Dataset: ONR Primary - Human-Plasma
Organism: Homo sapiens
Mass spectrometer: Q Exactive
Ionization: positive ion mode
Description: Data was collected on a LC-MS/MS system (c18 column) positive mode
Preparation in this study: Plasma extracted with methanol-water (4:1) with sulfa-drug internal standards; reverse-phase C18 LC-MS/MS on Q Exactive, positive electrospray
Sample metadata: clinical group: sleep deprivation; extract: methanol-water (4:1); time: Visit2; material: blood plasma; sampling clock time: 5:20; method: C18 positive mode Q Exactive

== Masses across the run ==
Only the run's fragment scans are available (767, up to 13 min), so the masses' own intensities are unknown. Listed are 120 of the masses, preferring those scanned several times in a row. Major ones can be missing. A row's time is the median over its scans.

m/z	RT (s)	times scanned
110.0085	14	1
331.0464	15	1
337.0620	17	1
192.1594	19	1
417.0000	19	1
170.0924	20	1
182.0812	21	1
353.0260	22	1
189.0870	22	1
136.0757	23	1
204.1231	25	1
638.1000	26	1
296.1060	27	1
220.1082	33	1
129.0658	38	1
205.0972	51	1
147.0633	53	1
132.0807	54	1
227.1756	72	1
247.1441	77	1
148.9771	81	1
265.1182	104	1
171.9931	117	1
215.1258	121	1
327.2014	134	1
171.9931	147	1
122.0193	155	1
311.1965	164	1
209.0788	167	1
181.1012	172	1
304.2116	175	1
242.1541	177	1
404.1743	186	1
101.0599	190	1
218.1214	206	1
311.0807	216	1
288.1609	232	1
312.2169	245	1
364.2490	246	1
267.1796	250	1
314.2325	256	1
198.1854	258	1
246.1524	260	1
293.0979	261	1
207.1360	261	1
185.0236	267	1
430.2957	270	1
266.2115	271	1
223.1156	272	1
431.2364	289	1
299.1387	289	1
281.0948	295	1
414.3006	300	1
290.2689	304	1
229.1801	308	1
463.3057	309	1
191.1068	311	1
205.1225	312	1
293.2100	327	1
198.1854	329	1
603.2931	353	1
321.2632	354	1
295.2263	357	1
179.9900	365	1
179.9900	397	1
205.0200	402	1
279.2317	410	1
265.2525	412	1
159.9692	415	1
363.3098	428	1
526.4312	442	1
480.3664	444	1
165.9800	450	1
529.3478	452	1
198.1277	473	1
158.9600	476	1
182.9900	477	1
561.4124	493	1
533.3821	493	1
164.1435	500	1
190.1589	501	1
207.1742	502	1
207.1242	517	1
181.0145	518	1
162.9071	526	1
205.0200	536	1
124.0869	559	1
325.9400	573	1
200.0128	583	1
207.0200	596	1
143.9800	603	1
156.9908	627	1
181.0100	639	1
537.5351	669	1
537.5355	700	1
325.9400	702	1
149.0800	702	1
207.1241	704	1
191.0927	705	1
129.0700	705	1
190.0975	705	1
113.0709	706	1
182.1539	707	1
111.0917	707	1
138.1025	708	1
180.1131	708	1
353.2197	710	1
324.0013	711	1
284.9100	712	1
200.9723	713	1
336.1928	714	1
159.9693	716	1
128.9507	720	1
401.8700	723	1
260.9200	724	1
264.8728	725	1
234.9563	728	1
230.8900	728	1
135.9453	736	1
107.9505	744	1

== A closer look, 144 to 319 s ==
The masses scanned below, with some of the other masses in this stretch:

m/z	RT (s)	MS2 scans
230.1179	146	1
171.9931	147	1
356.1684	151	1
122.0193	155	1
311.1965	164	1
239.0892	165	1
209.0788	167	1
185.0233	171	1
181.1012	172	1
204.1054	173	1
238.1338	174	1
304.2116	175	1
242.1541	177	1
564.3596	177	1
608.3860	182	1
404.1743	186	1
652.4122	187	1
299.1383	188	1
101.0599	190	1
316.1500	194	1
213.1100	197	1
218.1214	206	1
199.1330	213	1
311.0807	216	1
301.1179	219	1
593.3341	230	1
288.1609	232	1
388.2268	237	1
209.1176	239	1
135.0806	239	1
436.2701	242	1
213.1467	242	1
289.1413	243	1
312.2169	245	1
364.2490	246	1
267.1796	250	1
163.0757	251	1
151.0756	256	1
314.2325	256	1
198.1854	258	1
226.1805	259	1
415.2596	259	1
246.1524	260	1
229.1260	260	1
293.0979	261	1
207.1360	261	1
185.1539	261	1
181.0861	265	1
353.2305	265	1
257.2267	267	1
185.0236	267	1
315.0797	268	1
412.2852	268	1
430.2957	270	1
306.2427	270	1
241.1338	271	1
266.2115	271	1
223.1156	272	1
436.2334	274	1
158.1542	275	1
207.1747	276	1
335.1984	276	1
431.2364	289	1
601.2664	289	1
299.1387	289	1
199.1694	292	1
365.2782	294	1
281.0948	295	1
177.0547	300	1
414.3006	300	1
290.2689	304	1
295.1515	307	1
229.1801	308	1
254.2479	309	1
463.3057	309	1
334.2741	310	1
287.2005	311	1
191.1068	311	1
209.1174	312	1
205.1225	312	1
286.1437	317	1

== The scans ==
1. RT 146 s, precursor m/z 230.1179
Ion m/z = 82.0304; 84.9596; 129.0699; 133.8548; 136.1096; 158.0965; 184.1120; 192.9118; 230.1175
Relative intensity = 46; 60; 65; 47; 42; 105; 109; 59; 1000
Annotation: Best ion formula, uncertain: C14H16NO2+. Confidence 0.86.
Peak assignments:
m/z 129.0699 C10H9+ (loss of C4H7NO2)
m/z 158.0965 C11H12N+ (loss of C3H4O2)
m/z 184.1120 C13H14N+ (loss of CH2O2)
m/z 230.1175 C14H16NO2+ (precursor)

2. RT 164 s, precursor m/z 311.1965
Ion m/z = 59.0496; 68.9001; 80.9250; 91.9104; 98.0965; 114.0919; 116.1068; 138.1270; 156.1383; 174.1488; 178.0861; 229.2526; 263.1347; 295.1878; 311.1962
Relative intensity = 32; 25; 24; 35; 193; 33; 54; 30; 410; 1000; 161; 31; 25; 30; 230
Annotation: Best ion formula, uncertain: C16H27N2O4+. Confidence 0.75.
Peak assignments:
m/z 98.0965 C6H12N+
m/z 116.1068 C6H14NO+ (loss of C10H13NO3)
m/z 156.1383 C9H18NO+ (loss of C7H9NO3)
m/z 174.1488 C9H20NO2+ (loss of C7H7NO2)
m/z 178.0861 C10H12NO2+ (loss of C6H15NO2)
m/z 311.1962 C16H27N2O4+ (precursor)
Chance of each structure for C16H26N2O4 [M+H]+:
CC(O)CN(CC(C)O)CC(C)OC(=O)Nc1ccccc1 (in silico): 15%
other: 85%

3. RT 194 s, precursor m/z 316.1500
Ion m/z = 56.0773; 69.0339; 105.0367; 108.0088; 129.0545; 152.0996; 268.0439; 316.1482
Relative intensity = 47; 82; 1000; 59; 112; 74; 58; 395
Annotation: Small ions: 129.0545 C6H9O3+, 69.0339 C4H5O+.

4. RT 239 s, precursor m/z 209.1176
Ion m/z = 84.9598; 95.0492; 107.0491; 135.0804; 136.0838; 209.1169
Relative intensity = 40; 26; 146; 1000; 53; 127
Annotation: The ion is C12H17O3+. Confidence 0.99.
Peak assignments:
m/z 107.0491 C7H7O+ (loss of C5H10O2)
m/z 135.0804 C9H11O+ (loss of C3H6O2)
m/z 209.1169 C12H17O3+ (precursor)

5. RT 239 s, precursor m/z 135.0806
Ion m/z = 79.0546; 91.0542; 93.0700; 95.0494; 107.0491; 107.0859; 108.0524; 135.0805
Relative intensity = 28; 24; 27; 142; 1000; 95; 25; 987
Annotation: The ion is C9H11O+. Confidence 1.00. Likely class: Phenol ethers.
Peak assignments:
m/z 95.0494 C6H7O+ (loss of C3H4)
m/z 107.0491 C7H7O+ (loss of C2H4)
m/z 107.0859 C8H11+ (loss of CO)
m/z 135.0805 C9H11O+ (precursor)

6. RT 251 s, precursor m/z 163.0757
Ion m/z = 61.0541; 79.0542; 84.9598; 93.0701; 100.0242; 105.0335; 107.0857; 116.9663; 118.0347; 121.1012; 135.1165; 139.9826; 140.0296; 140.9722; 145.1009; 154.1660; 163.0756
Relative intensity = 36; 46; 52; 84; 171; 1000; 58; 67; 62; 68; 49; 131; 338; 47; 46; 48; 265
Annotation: The ion is C10H11O2+. Confidence 0.94.
Peak assignments:
m/z 79.0542 C6H7+ (loss of C4H4O2)
m/z 93.0701 C7H9+ (loss of C3H2O2)
m/z 105.0335 C7H5O+ (loss of C3H6O)
m/z 107.0857 C8H11+ (loss of C2O2)
m/z 163.0756 C10H11O2+ (precursor)
Chance of each structure:
3-hydroxypropyl benzoate, O=C(OCCCO)c1ccccc1 as [M+H-H2O]+: 5%
Benzoylacetone, CC(=O)CC(=O)c1ccccc1 as [M+H]+: 5%
Allyl benzoate, C=CCOC(=O)c1ccccc1 as [M+H]+: 4%
other: 86%

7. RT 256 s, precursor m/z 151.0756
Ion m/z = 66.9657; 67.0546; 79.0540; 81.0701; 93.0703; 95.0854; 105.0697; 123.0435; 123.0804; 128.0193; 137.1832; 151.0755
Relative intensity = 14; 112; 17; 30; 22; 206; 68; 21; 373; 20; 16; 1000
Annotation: The ion is C9H11O2+. Confidence 1.00.
Peak assignments:
m/z 67.0546 C5H7+ (loss of C4H4O2)
m/z 79.0540 C6H7+ (loss of C3H4O2)
m/z 81.0701 C6H9+ (loss of C3H2O2)
m/z 93.0703 C7H9+ (loss of C2H2O2)
m/z 95.0854 C7H11+ (loss of C2O2)
m/z 105.0697 C8H9+ (loss of CH2O2)
m/z 123.0435 C7H7O2+ (loss of C2H4)
m/z 123.0804 C8H11O+ (loss of CO)
m/z 151.0755 C9H11O2+ (precursor)

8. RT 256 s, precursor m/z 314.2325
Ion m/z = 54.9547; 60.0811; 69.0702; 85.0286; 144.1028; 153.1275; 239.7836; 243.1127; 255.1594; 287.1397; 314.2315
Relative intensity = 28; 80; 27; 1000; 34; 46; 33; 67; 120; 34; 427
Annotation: Level 3: CAR 10:1 | C17H31NO4 | [M+H]+.
Peak assignments:
m/z 60.0811 C3H10N+
m/z 85.0286 C4H5O2+
m/z 153.1275 C10H17O+ (loss of C7H15NO3)
m/z 255.1594 C14H23O4+ (loss of C3H9N)
m/z 314.2315 C17H32NO4+ (precursor)

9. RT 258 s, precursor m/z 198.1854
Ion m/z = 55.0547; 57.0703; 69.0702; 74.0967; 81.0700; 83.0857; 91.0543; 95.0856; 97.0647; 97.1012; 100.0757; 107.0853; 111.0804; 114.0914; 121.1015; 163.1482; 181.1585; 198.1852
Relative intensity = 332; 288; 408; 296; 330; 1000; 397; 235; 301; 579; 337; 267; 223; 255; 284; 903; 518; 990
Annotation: The ion is C12H24NO+. Confidence 1.00. Likely class: Fatty Acyls.
Peak assignments:
m/z 55.0547 C4H7+ (loss of C8H17NO)
m/z 57.0703 C4H9+ (loss of C8H15NO)
m/z 69.0702 C5H9+ (loss of C7H15NO)
m/z 74.0967 C4H12N+ (loss of C8H12O)
m/z 81.0700 C6H9+ (loss of C6H15NO)
m/z 83.0857 C6H11+ (loss of C6H13NO)
m/z 91.0543 C7H7+
m/z 95.0856 C7H11+ (loss of C5H13NO)
m/z 97.0647 C6H9O+ (loss of C6H15N)
m/z 97.1012 C7H13+ (loss of C5H11NO)
m/z 100.0757 C5H10NO+ (loss of C7H14)
m/z 107.0853 C8H11+
m/z 111.0804 C7H11O+ (loss of C5H13N)
m/z 114.0914 C6H12NO+ (loss of C6H12)
m/z 121.1015 C9H13+
m/z 163.1482 C12H19+ (loss of H2O + NH3)
m/z 181.1585 C12H21O+ (loss of NH3)
m/z 198.1852 C12H24NO+ (precursor)
Chance of each structure for C12H25NO2 [M+H-H2O]+:
3-hydroxydodecanamide, CCCCCCCCCC(O)CC(N)=O: 7%
CCCCCCC(O)CCCCC(N)=O (in silico): 3%
other: 90%

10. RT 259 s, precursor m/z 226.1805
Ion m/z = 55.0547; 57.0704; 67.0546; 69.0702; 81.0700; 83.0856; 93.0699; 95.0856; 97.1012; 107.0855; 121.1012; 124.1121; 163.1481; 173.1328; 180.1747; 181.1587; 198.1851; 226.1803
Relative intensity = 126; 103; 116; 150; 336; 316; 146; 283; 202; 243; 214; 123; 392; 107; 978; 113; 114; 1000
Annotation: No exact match. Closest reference: FA 13:1;O2 ([M+H-H2O]+ 227.1642), shifted by -0.9840 (+HN -O). Ion formula C13H24NO2+. Likely change: O replaced by NH (such as acid to amide). Treat the relationship as a lead only.
Peak assignments:
m/z 55.0547 C4H7+ (loss of C9H17NO2)
m/z 57.0704 C4H9+ (loss of C9H15NO2)
m/z 67.0546 C5H7+ (loss of C8H17NO2)
m/z 69.0702 C5H9+ (loss of C8H15NO2)
m/z 81.0700 C6H9+ (loss of C7H15NO2)
m/z 83.0856 C6H11+ (loss of C7H13NO2)
m/z 93.0699 C7H9+ (loss of C6H15NO2)
m/z 95.0856 C7H11+ (loss of C6H13NO2)
m/z 97.1012 C7H13+ (loss of C6H11NO2)
m/z 107.0855 C8H11+ (loss of C5H13NO2)
m/z 121.1012 C9H13+ (loss of C4H11NO2)
m/z 124.1121 C8H14N+ (loss of C5H10O2)
m/z 163.1481 C12H19+ (loss of CH5NO2)
m/z 180.1747 C12H22N+ (loss of CH2O2)
m/z 181.1587 C12H21O+ (loss of CH3NO)
m/z 226.1803 C13H24NO2+ (precursor)

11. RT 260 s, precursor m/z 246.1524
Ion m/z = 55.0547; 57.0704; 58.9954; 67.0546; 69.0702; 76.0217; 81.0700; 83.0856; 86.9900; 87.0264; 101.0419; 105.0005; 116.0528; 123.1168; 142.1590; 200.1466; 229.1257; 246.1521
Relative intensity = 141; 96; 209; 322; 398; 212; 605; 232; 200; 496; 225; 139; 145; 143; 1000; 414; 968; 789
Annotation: [M+H]+ of C12H23NO2S, probably 2-octyl-1,3-thiazolidine-4-carboxylic acid, CCCCCCCCC1NC(C(=O)O)CS1. Confidence 0.70. Likely class: Carboxylic acids and derivatives.
Peak assignments:
m/z 55.0547 C4H7+ (loss of C8H17NO2S)
m/z 57.0704 C4H9+ (loss of C8H15NO2S)
m/z 58.9954 C2H3S+ (loss of C10H21NO2)
m/z 67.0546 C5H7+ (loss of C7H17NO2S)
m/z 69.0702 C5H9+ (loss of C7H15NO2S)
m/z 76.0217 C2H6NS+ (loss of C10H18O2)
m/z 81.0700 C6H9+ (loss of C6H15NO2S)
m/z 83.0856 C6H11+ (loss of C6H13NO2S)
m/z 86.9900 C3H3OS+ (loss of C9H21NO)
m/z 87.0264 C4H7S+ (loss of C8H17NO2)
m/z 101.0419 C5H9S+ (loss of C7H15NO2)
m/z 105.0005 C3H5O2S+ (loss of C9H19N)
m/z 116.0528 C5H10NS+ (loss of C7H14O2)
m/z 123.1168 C9H15+ (loss of C3H9NO2S)
m/z 142.1590 C9H20N+ (loss of C3H4O2S)
m/z 200.1466 C11H22NS+ (loss of CH2O2)
m/z 229.1257 C12H21O2S+ (loss of NH3)
m/z 246.1521 C12H24NO2S+ (precursor)
Chance of each structure for C12H23NO2S [M+H]+:
2-octyl-1,3-thiazolidine-4-carboxylic acid, CCCCCCCCC1NC(C(=O)O)CS1: 70%
other: 30%

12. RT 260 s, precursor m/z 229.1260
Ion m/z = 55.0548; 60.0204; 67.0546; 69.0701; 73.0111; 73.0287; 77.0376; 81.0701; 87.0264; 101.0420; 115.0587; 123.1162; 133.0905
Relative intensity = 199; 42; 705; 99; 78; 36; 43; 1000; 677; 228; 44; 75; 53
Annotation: Elutes with scan 11, and together they fit one molecule, C12H23NO2S, as [M+H]+ there and [M+H-NH3]+ here. That would make the ion C12H21O2S+.
Peak assignments:
m/z 55.0548 C4H7+ (loss of C8H14O2S)
m/z 67.0546 C5H7+ (loss of C7H14O2S)
m/z 69.0701 C5H9+ (loss of C7H12O2S)
m/z 73.0111 C3H5S+ (loss of C9H16O2)
m/z 77.0376 C6H5+
m/z 81.0701 C6H9+ (loss of C6H12O2S)
m/z 87.0264 C4H7S+ (loss of C8H14O2)
m/z 101.0420 C5H9S+ (loss of C7H12O2)
m/z 123.1162 C9H15+ (loss of C3H6O2S)

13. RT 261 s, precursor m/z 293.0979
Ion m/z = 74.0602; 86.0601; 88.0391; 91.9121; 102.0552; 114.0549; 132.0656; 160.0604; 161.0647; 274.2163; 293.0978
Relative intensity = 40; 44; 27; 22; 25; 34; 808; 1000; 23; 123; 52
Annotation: Neutral formula C10H16N2O8 ([M+H]+); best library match EDTA, SMILES O=C(O)CN(CCN(CC(=O)O)CC(=O)O)CC(=O)O. No standard was run, so an isomer is possible.
Peak assignments:
m/z 74.0602 C3H8NO+
m/z 86.0601 C4H8NO+
m/z 88.0391 C3H6NO2+
m/z 102.0552 C4H8NO2+ (loss of C6H9NO6)
m/z 114.0549 C5H8NO2+ (loss of C5H9NO6)
m/z 132.0656 C5H10NO3+ (loss of C5H7NO5)
m/z 160.0604 C6H10NO4+ (loss of C4H7NO4)
m/z 293.0978 C10H17N2O8+ (precursor)

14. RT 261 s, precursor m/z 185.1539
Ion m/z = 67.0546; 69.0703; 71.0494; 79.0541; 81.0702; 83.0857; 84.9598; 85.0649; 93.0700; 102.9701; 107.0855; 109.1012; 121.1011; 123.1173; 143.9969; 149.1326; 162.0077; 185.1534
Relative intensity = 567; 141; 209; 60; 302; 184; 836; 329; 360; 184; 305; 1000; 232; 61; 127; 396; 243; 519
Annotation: The ion is C11H21O2+. Confidence 1.00.
Peak assignments:
m/z 67.0546 C5H7+ (loss of C6H14O2)
m/z 69.0703 C5H9+ (loss of C6H12O2)
m/z 71.0494 C4H7O+ (loss of C7H14O)
m/z 79.0541 C6H7+
m/z 81.0702 C6H9+ (loss of C5H12O2)
m/z 83.0857 C6H11+ (loss of C5H10O2)
m/z 85.0649 C5H9O+ (loss of C6H12O)
m/z 93.0700 C7H9+
m/z 107.0855 C8H11+
m/z 109.1012 C8H13+ (loss of C3H8O2)
m/z 121.1011 C9H13+
m/z 123.1173 C9H15+ (loss of C2H6O2)
m/z 149.1326 C11H17+ (loss of 2 H2O)
m/z 185.1534 C11H21O2+ (precursor)
Chance of each structure:
undecane-2,10-dione, CC(=O)CCCCCCCC(C)=O as [M+H]+: 11%
4,6-dihydroxy-9-methyldecan-2-one, CC(=O)CC(O)CC(O)CCC(C)C as [M+H-H2O]+: 4%
other: 85%

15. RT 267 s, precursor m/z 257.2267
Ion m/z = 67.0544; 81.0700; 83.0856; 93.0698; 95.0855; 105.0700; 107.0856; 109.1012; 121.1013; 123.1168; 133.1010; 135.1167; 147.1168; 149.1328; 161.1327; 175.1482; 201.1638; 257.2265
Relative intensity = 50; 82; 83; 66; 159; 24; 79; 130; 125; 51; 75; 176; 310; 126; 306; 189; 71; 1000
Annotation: The ion is C19H29+. Confidence 1.00. Likely class: Steroids and steroid derivatives.
Peak assignments:
m/z 67.0544 C5H7+ (loss of C14H22)
m/z 81.0700 C6H9+ (loss of C13H20)
m/z 83.0856 C6H11+ (loss of C13H18)
m/z 93.0698 C7H9+ (loss of C12H20)
m/z 95.0855 C7H11+ (loss of C12H18)
m/z 105.0700 C8H9+ (loss of C11H20)
m/z 107.0856 C8H11+ (loss of C11H18)
m/z 109.1012 C8H13+ (loss of C11H16)
m/z 121.1013 C9H13+ (loss of C10H16)
m/z 123.1168 C9H15+ (loss of C10H14)
m/z 133.1010 C10H13+ (loss of C9H16)
m/z 135.1167 C10H15+ (loss of C9H14)
m/z 147.1168 C11H15+ (loss of C8H14)
m/z 149.1328 C11H17+ (loss of C8H12)
m/z 161.1327 C12H17+ (loss of C7H12)
m/z 175.1482 C13H19+ (loss of C6H10)
m/z 201.1638 C15H21+ (loss of C4H8)
m/z 257.2265 C19H29+ (precursor)
Chance of each structure:
Androstane-3,17-diol, CC12CCC3C(CCC4CC(O)CCC43C)C1CCC2O as [M+H-2H2O]+: 17%
CC12CCCC1C1CC=C3CC(O)CCC3(C)C1CC2 as [M+H-H2O]+: 9%
CC12CCCC=C1CCC1C2CCC2(C)C(O)CCC12 as [M+H-H2O]+: 9%
other: 65%

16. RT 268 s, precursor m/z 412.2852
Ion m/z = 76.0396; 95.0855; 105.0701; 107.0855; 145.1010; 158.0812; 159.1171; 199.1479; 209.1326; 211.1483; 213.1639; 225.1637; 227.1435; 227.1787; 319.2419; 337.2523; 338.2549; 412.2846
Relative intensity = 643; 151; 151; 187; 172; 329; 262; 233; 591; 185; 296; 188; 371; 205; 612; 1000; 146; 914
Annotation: The ion is C26H38NO3+. Confidence 0.99. Likely class: Steroids and steroid derivatives.
Peak assignments:
m/z 76.0396 C2H6NO2+
m/z 95.0855 C7H11+
m/z 105.0701 C8H9+
m/z 107.0855 C8H11+
m/z 145.1010 C11H13+
m/z 158.0812 C7H12NO3+
m/z 159.1171 C12H15+
m/z 199.1479 C15H19+
m/z 209.1326 C16H17+
m/z 211.1483 C16H19+
m/z 213.1639 C16H21+ (loss of C10H17NO3)
m/z 225.1637 C17H21+ (loss of C9H17NO3)
m/z 227.1435 C16H19O+ (loss of C10H19NO2)
m/z 227.1787 C17H23+ (loss of C9H15NO3)
m/z 319.2419 C24H31+ (loss of C2H7NO3)
m/z 337.2523 C24H33O+ (loss of C2H5NO2)
m/z 412.2846 C26H38NO3+ (precursor)

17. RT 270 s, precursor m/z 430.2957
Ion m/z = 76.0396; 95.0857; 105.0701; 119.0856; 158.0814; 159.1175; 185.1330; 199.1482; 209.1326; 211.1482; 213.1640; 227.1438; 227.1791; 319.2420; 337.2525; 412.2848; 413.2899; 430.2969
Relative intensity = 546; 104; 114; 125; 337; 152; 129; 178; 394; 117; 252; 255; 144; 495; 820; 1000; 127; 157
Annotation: [M+H-2H2O]+ of glycocholic acid (C26H43NO6); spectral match. CC(CCC(=O)NCC(=O)O)C1CCC2C3C(O)CC4CC(O)CCC4(C)C3CC(O)C12C.
Peak assignments:
m/z 76.0396 C2H6NO2+
m/z 95.0857 C7H11+
m/z 105.0701 C8H9+
m/z 119.0856 C9H11+
m/z 158.0814 C7H12NO3+
m/z 159.1175 C12H15+
m/z 185.1330 C14H17+
m/z 199.1482 C15H19+
m/z 209.1326 C16H17+
m/z 211.1482 C16H19+
m/z 213.1640 C16H21+
m/z 227.1438 C16H19O+
m/z 227.1791 C17H23+
m/z 319.2420 C24H31+
m/z 337.2525 C24H33O+ (loss of C2H7NO3)
m/z 412.2848 C26H38NO3+ (loss of H2O)
m/z 430.2969 C26H40NO4+ (precursor)

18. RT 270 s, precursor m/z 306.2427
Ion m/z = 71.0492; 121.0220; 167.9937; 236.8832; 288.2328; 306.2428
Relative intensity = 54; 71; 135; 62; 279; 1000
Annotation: The ion is C19H32NO2+. Confidence 0.99.
Peak assignments:
m/z 71.0492 C4H7O+
m/z 288.2328 C19H30NO+ (loss of H2O)
m/z 306.2428 C19H32NO2+ (precursor)

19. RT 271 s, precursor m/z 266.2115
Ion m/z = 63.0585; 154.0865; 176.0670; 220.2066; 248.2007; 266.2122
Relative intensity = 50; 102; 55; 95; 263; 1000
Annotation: C16H28NO2+; most likely C16H27NO2 as [M+H]+. No structure assigned. Confidence 0.75.
Peak assignments:
m/z 154.0865 C8H12NO2+ (loss of C8H16)
m/z 220.2066 C15H26N+ (loss of CH2O2)
m/z 248.2007 C16H26NO+ (loss of H2O)
m/z 266.2122 C16H28NO2+ (precursor)
Chance of each structure for C16H27NO2 [M+H]+:
CC1CC23C4CCCN2CCCC3C(CC4O)C1O: 12%
CC1CC2C(O)C(O)C3CCCN4CCCC2C34C1: 10%
CC(C)C1C2OC(O)C1C1CCC3CN(C)C2C31C: 3%
other: 75%

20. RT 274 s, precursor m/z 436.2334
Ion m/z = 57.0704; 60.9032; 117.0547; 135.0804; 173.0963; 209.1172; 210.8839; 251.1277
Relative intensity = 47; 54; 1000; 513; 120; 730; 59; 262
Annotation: C23H34NO7+; most likely C23H30O7 as [M+NH4]+. No structure assigned. Confidence 1.00.
Peak assignments:
m/z 57.0704 C4H9+
m/z 117.0547 C5H9O3+
m/z 135.0804 C9H11O+
m/z 173.0963 C12H13O+
m/z 209.1172 C12H17O3+
m/z 251.1277 C14H19O4+ (loss of C9H15NO3)
Chance of each structure for C23H30O7 [M+NH4]+:
CC(=O)OCC(O)COc1ccc(C(C)(C)c2ccc(OCC(O)CO)cc2)cc1 (in silico): 20%
CC(=O)OC(CO)COc1ccc(C(C)(C)c2ccc(OCC(O)CO)cc2)cc1 (in silico): 4%
other: 76%

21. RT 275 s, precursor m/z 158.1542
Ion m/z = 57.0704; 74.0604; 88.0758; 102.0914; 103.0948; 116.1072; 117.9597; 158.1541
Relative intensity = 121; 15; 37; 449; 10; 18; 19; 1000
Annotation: C9H20NO+; most likely C9H19NO as [M+H]+. No structure assigned. Confidence 0.99.
Peak assignments:
m/z 57.0704 C4H9+ (loss of C5H11NO)
m/z 88.0758 C4H10NO+ (loss of C5H10)
m/z 102.0914 C5H12NO+ (loss of C4H8)
m/z 116.1072 C6H14NO+ (loss of C3H6)
m/z 158.1541 C9H20NO+ (precursor)

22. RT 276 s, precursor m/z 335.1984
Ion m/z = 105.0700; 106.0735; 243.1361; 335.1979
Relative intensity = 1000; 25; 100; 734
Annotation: C19H23N6+; most likely C19H22N6 as [M+H]+. No structure assigned. Confidence 0.98.
Peak assignments:
m/z 105.0700 C8H9+
m/z 243.1361 C12H15N6+ (loss of C7H8)
m/z 335.1979 C19H23N6+ (precursor)
Chance of each structure for C19H22N6 [M+H]+:
2-N,4-N-bis(2-phenylethyl)-1,3,5-triazine-2,4,6-triamine, Nc1nc(NCCc2ccccc2)nc(NCCc2ccccc2)n1: 5%
Cc1ccccc1CNc1nc(N)nc(NCc2ccccc2C)n1 (in silico): 5%
Cc1ccc(CNc2nc(N)nc(NCc3ccc(C)cc3)n2)cc1 (in silico): 3%
other: 87%

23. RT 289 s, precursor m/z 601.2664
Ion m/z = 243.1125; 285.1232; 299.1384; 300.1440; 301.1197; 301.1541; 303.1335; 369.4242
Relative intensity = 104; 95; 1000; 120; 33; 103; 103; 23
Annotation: The ion is C33H37N4O7+. Confidence 0.95.
Peak assignments:
m/z 243.1125 C14H15N2O2+
m/z 285.1232 C16H17N2O3+
m/z 299.1384 C17H19N2O3+
m/z 301.1541 C17H21N2O3+
m/z 303.1335 C16H19N2O4+

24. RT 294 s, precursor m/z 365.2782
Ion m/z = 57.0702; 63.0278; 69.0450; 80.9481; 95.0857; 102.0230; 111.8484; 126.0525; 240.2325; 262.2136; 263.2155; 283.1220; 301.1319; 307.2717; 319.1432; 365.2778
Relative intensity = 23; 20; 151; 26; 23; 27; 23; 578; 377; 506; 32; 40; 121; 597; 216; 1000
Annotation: [M+Na]+ of C19H38N2O3: Lauramidopropyl betaine, CCCCCCCCCCCC(=O)NCCC[N+](C)(C)CC(=O)[O-], or an isomer much like it. Confidence 0.91. Likely class: Carboxylic acids and derivatives.
Peak assignments:
m/z 69.0450 C3H5N2+
m/z 126.0525 C4H9NNaO2+
m/z 240.2325 C15H30NO+ (loss of C4H8NNaO2)
m/z 262.2136 C15H29NNaO+ (loss of C4H9NO2)
m/z 307.2717 C17H36N2NaO+ (loss of C2H2O2)
m/z 365.2778 C19H38N2NaO3+ (precursor)

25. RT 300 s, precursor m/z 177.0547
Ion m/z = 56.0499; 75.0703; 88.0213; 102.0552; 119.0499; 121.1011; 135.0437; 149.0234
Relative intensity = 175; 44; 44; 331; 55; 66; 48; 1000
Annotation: The ion is C10H9O3+. Confidence 0.99.
Peak assignments:
m/z 119.0499 C8H7O+ (loss of C2H2O2)
m/z 135.0437 C8H7O2+ (loss of C2H2O)
m/z 149.0234 C8H5O3+ (loss of C2H4)
Chance of each structure for C10H10O4 [M+H-H2O]+:
Monoethyl phthalate, CCOC(=O)c1ccccc1C(=O)O: 26%
other: 74%

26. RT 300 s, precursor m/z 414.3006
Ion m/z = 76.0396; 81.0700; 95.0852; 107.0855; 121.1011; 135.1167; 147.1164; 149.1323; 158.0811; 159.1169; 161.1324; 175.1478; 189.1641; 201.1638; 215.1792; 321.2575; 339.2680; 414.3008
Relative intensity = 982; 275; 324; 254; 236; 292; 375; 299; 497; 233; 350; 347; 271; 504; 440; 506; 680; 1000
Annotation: The ion is C26H40NO3+. Confidence 1.00. Likely class: Steroids and steroid derivatives.
Peak assignments:
m/z 76.0396 C2H6NO2+
m/z 81.0700 C6H9+
m/z 95.0852 C7H11+
m/z 107.0855 C8H11+
m/z 121.1011 C9H13+
m/z 135.1167 C10H15+
m/z 147.1164 C11H15+
m/z 149.1323 C11H17+
m/z 158.0811 C7H12NO3+
m/z 159.1169 C12H15+
m/z 161.1324 C12H17+
m/z 175.1478 C13H19+
m/z 189.1641 C14H21+
m/z 201.1638 C15H21+
m/z 215.1792 C16H23+ (loss of C10H17NO3)
m/z 321.2575 C24H33+ (loss of C2H7NO3)
m/z 339.2680 C24H35O+ (loss of C2H5NO2)
m/z 414.3008 C26H40NO3+ (precursor)

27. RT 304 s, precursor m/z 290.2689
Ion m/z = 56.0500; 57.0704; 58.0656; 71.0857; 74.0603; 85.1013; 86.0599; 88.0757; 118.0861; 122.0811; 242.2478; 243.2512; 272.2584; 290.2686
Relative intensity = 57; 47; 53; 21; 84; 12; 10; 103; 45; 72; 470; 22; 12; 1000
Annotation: The ion is C16H36NO3+. Confidence 0.99. Likely class: Organonitrogen compounds.
Peak assignments:
m/z 56.0500 C3H6N+
m/z 57.0704 C4H9+
m/z 58.0656 C3H8N+
m/z 71.0857 C5H11+
m/z 74.0603 C3H8NO+
m/z 88.0757 C4H10NO+
m/z 118.0861 C5H12NO2+ (loss of C11H24O)
m/z 122.0811 C4H12NO3+ (loss of C12H24)
m/z 242.2478 C15H32NO+ (loss of CH4O2)
m/z 290.2686 C16H36NO3+ (precursor)

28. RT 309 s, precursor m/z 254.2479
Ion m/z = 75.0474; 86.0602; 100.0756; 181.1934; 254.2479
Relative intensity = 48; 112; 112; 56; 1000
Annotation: The ion is C16H32NO+. Confidence 0.99.
Peak assignments:
m/z 86.0602 C4H8NO+ (loss of C12H24)
m/z 100.0756 C5H10NO+ (loss of C11H22)
m/z 254.2479 C16H32NO+ (precursor)

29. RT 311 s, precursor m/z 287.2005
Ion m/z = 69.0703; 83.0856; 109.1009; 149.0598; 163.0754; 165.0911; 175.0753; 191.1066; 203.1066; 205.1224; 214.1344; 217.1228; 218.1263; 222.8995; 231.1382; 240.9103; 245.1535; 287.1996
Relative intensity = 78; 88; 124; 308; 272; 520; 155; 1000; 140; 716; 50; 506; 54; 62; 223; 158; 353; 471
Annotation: The ion is C19H27O2+. Confidence 0.99.
Peak assignments:
m/z 69.0703 C5H9+
m/z 83.0856 C6H11+
m/z 109.1009 C8H13+ (loss of C11H14O2)
m/z 149.0598 C9H9O2+ (loss of C10H18)
m/z 163.0754 C10H11O2+ (loss of C9H16)
m/z 165.0911 C10H13O2+ (loss of C9H14)
m/z 175.0753 C11H11O2+ (loss of C8H16)
m/z 191.1066 C12H15O2+ (loss of C7H12)
m/z 203.1066 C13H15O2+ (loss of C6H12)
m/z 205.1224 C13H17O2+ (loss of C6H10)
m/z 217.1228 C14H17O2+ (loss of C5H10)
m/z 231.1382 C15H19O2+ (loss of C4H8)
m/z 245.1535 C16H21O2+ (loss of C3H6)
m/z 287.1996 C19H27O2+ (precursor)

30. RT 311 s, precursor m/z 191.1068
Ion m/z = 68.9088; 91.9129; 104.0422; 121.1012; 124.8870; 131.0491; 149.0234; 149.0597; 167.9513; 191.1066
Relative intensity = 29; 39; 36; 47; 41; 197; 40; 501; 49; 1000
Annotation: The ion is C12H15O2+. Confidence 1.00.
Peak assignments:
m/z 121.1012 C9H13+ (loss of C3H2O2)
m/z 131.0491 C9H7O+ (loss of C3H8O)
m/z 149.0597 C9H9O2+ (loss of C3H6)
m/z 191.1066 C12H15O2+ (precursor)
Chance of each structure for C12H14O2 [M+H]+:
Propyl cinnamate, CCCOC(=O)C=Cc1ccccc1: 45%
Isopropyl cinnamate, CC(C)OC(=O)C=Cc1ccccc1: 20%
other: 35%

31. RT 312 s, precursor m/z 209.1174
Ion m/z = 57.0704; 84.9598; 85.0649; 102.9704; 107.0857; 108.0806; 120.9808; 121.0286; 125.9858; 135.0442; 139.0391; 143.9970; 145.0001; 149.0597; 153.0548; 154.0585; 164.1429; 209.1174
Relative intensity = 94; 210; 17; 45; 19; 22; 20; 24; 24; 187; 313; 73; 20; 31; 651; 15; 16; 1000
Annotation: The ion is C12H17O3+. Confidence 1.00.
Peak assignments:
m/z 57.0704 C4H9+ (loss of C8H8O3)
m/z 135.0442 C8H7O2+ (loss of C4H10O)
m/z 139.0391 C7H7O3+ (loss of C5H10)
m/z 149.0597 C9H9O2+ (loss of C3H8O)
m/z 153.0548 C8H9O3+ (loss of C4H8)
m/z 209.1174 C12H17O3+ (precursor)
Chance of each structure for C12H16O3 [M+H]+:
1-(2,4-dihydroxyphenyl)-3-methylpentan-1-one, CCC(C)CC(=O)c1ccc(O)cc1O: 11%
1-(2,4-dihydroxyphenyl)-3,3-dimethylbutan-1-one, CC(C)(C)CC(=O)c1ccc(O)cc1O: 3%
other: 86%

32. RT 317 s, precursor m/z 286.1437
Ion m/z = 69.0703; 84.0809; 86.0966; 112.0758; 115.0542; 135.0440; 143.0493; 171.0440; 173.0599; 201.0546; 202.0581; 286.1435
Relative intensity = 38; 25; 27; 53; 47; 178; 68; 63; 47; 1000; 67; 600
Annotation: Piperine, C17H19NO3, [M+H]+, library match (level 2). SMILES O=C(C=CC=Cc1ccc2c(c1)OCO2)N1CCCCC1 No standard was run, so an isomer is possible. (Alkaloids and derivatives).
Peak assignments:
m/z 69.0703 C5H9+
m/z 84.0809 C5H10N+ tetrahydropyridinium (piperidine type)
m/z 86.0966 C5H12N+
m/z 112.0758 C6H10NO+ (loss of C11H10O2)
m/z 115.0542 C9H7+ (loss of C8H13NO3)
m/z 135.0440 C8H7O2+ (loss of C9H13NO)
m/z 143.0493 C10H7O+ (loss of C7H13NO2)
m/z 171.0440 C11H7O2+ (loss of C6H13NO)
m/z 173.0599 C11H9O2+ (loss of C6H11NO)
m/z 201.0546 C12H9O3+ (loss of C5H11N)
m/z 286.1435 C17H20NO3+ (precursor)

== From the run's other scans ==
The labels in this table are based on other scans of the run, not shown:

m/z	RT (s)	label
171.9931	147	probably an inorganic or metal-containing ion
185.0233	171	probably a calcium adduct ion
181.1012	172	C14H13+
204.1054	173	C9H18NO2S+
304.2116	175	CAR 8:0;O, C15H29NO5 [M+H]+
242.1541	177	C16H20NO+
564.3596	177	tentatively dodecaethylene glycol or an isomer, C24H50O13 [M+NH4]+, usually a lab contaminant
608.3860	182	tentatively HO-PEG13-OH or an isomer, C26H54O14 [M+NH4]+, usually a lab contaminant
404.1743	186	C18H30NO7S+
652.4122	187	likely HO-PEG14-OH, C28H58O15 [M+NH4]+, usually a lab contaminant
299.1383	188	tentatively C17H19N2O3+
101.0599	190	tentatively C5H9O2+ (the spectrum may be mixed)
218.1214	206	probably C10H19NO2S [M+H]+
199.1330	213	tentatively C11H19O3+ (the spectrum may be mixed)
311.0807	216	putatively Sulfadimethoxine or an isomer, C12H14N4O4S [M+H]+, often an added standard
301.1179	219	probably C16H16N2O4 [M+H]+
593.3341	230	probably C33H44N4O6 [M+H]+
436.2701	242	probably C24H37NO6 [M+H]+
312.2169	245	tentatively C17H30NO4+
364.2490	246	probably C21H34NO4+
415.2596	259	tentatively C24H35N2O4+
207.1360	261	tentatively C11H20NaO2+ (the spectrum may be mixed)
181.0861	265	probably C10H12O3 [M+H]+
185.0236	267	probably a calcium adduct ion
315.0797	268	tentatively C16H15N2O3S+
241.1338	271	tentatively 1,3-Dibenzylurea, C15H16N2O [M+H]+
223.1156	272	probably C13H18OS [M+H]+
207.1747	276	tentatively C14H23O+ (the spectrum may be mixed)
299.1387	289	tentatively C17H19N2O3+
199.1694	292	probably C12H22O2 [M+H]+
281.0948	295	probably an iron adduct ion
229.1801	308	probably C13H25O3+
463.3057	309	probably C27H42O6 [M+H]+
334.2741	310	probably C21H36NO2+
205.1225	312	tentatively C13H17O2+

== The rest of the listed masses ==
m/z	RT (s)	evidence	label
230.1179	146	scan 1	tentatively C14H16NO2+
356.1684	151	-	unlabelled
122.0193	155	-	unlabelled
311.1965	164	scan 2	tentatively C16H27N2O4+
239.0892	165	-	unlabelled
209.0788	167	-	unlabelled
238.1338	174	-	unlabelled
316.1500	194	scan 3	unlabelled
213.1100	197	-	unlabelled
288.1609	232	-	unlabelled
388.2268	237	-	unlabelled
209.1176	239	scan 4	C12H17O3+
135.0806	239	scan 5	C9H11O+
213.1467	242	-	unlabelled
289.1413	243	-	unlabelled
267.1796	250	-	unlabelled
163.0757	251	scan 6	C10H11O2+
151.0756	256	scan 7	C9H11O2+
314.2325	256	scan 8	CAR 10:1, C17H31NO4 [M+H]+
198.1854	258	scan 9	C12H24NO+
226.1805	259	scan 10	C13H24NO2+
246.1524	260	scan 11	likely 2-octyl-1,3-thiazolidine-4-carboxylic acid, C12H23NO2S [M+H]+
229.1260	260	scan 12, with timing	probably [M+H-NH3]+ of the molecule that gives 246.1524 (likely 2-octyl-1,3-thiazolidine-4-carboxylic acid)
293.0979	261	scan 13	putatively EDTA, C10H16N2O8 [M+H]+, usually a lab contaminant
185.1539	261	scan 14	C11H21O2+
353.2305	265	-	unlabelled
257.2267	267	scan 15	C19H29+
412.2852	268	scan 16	C26H38NO3+
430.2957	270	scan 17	putatively glycocholic acid, C26H43NO6 [M+H-2H2O]+
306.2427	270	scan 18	C19H32NO2+
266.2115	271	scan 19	probably C16H27NO2 [M+H]+
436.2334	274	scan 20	probably C23H30O7 [M+NH4]+
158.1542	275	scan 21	probably C9H19NO [M+H]+
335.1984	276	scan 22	probably C19H22N6 [M+H]+
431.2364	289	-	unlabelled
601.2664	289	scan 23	C33H37N4O7+
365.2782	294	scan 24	Lauramidopropyl betaine or an isomer, C19H38N2O3 [M+Na]+, usually a lab contaminant
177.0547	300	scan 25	C10H9O3+
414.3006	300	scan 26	C26H40NO3+
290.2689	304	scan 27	C16H36NO3+
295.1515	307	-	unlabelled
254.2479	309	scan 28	C16H32NO+
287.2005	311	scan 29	C19H27O2+
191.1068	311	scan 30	C12H15O2+
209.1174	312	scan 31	C12H17O3+
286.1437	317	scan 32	putatively Piperine, C17H19NO3 [M+H]+

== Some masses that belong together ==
- At 260 s, 2 masses probably come from one molecule, likely 2-octyl-1,3-thiazolidine-4-carboxylic acid (C12H23NO2S): 246.1524 [M+H]+ and 229.1260 [M+H-NH3]+.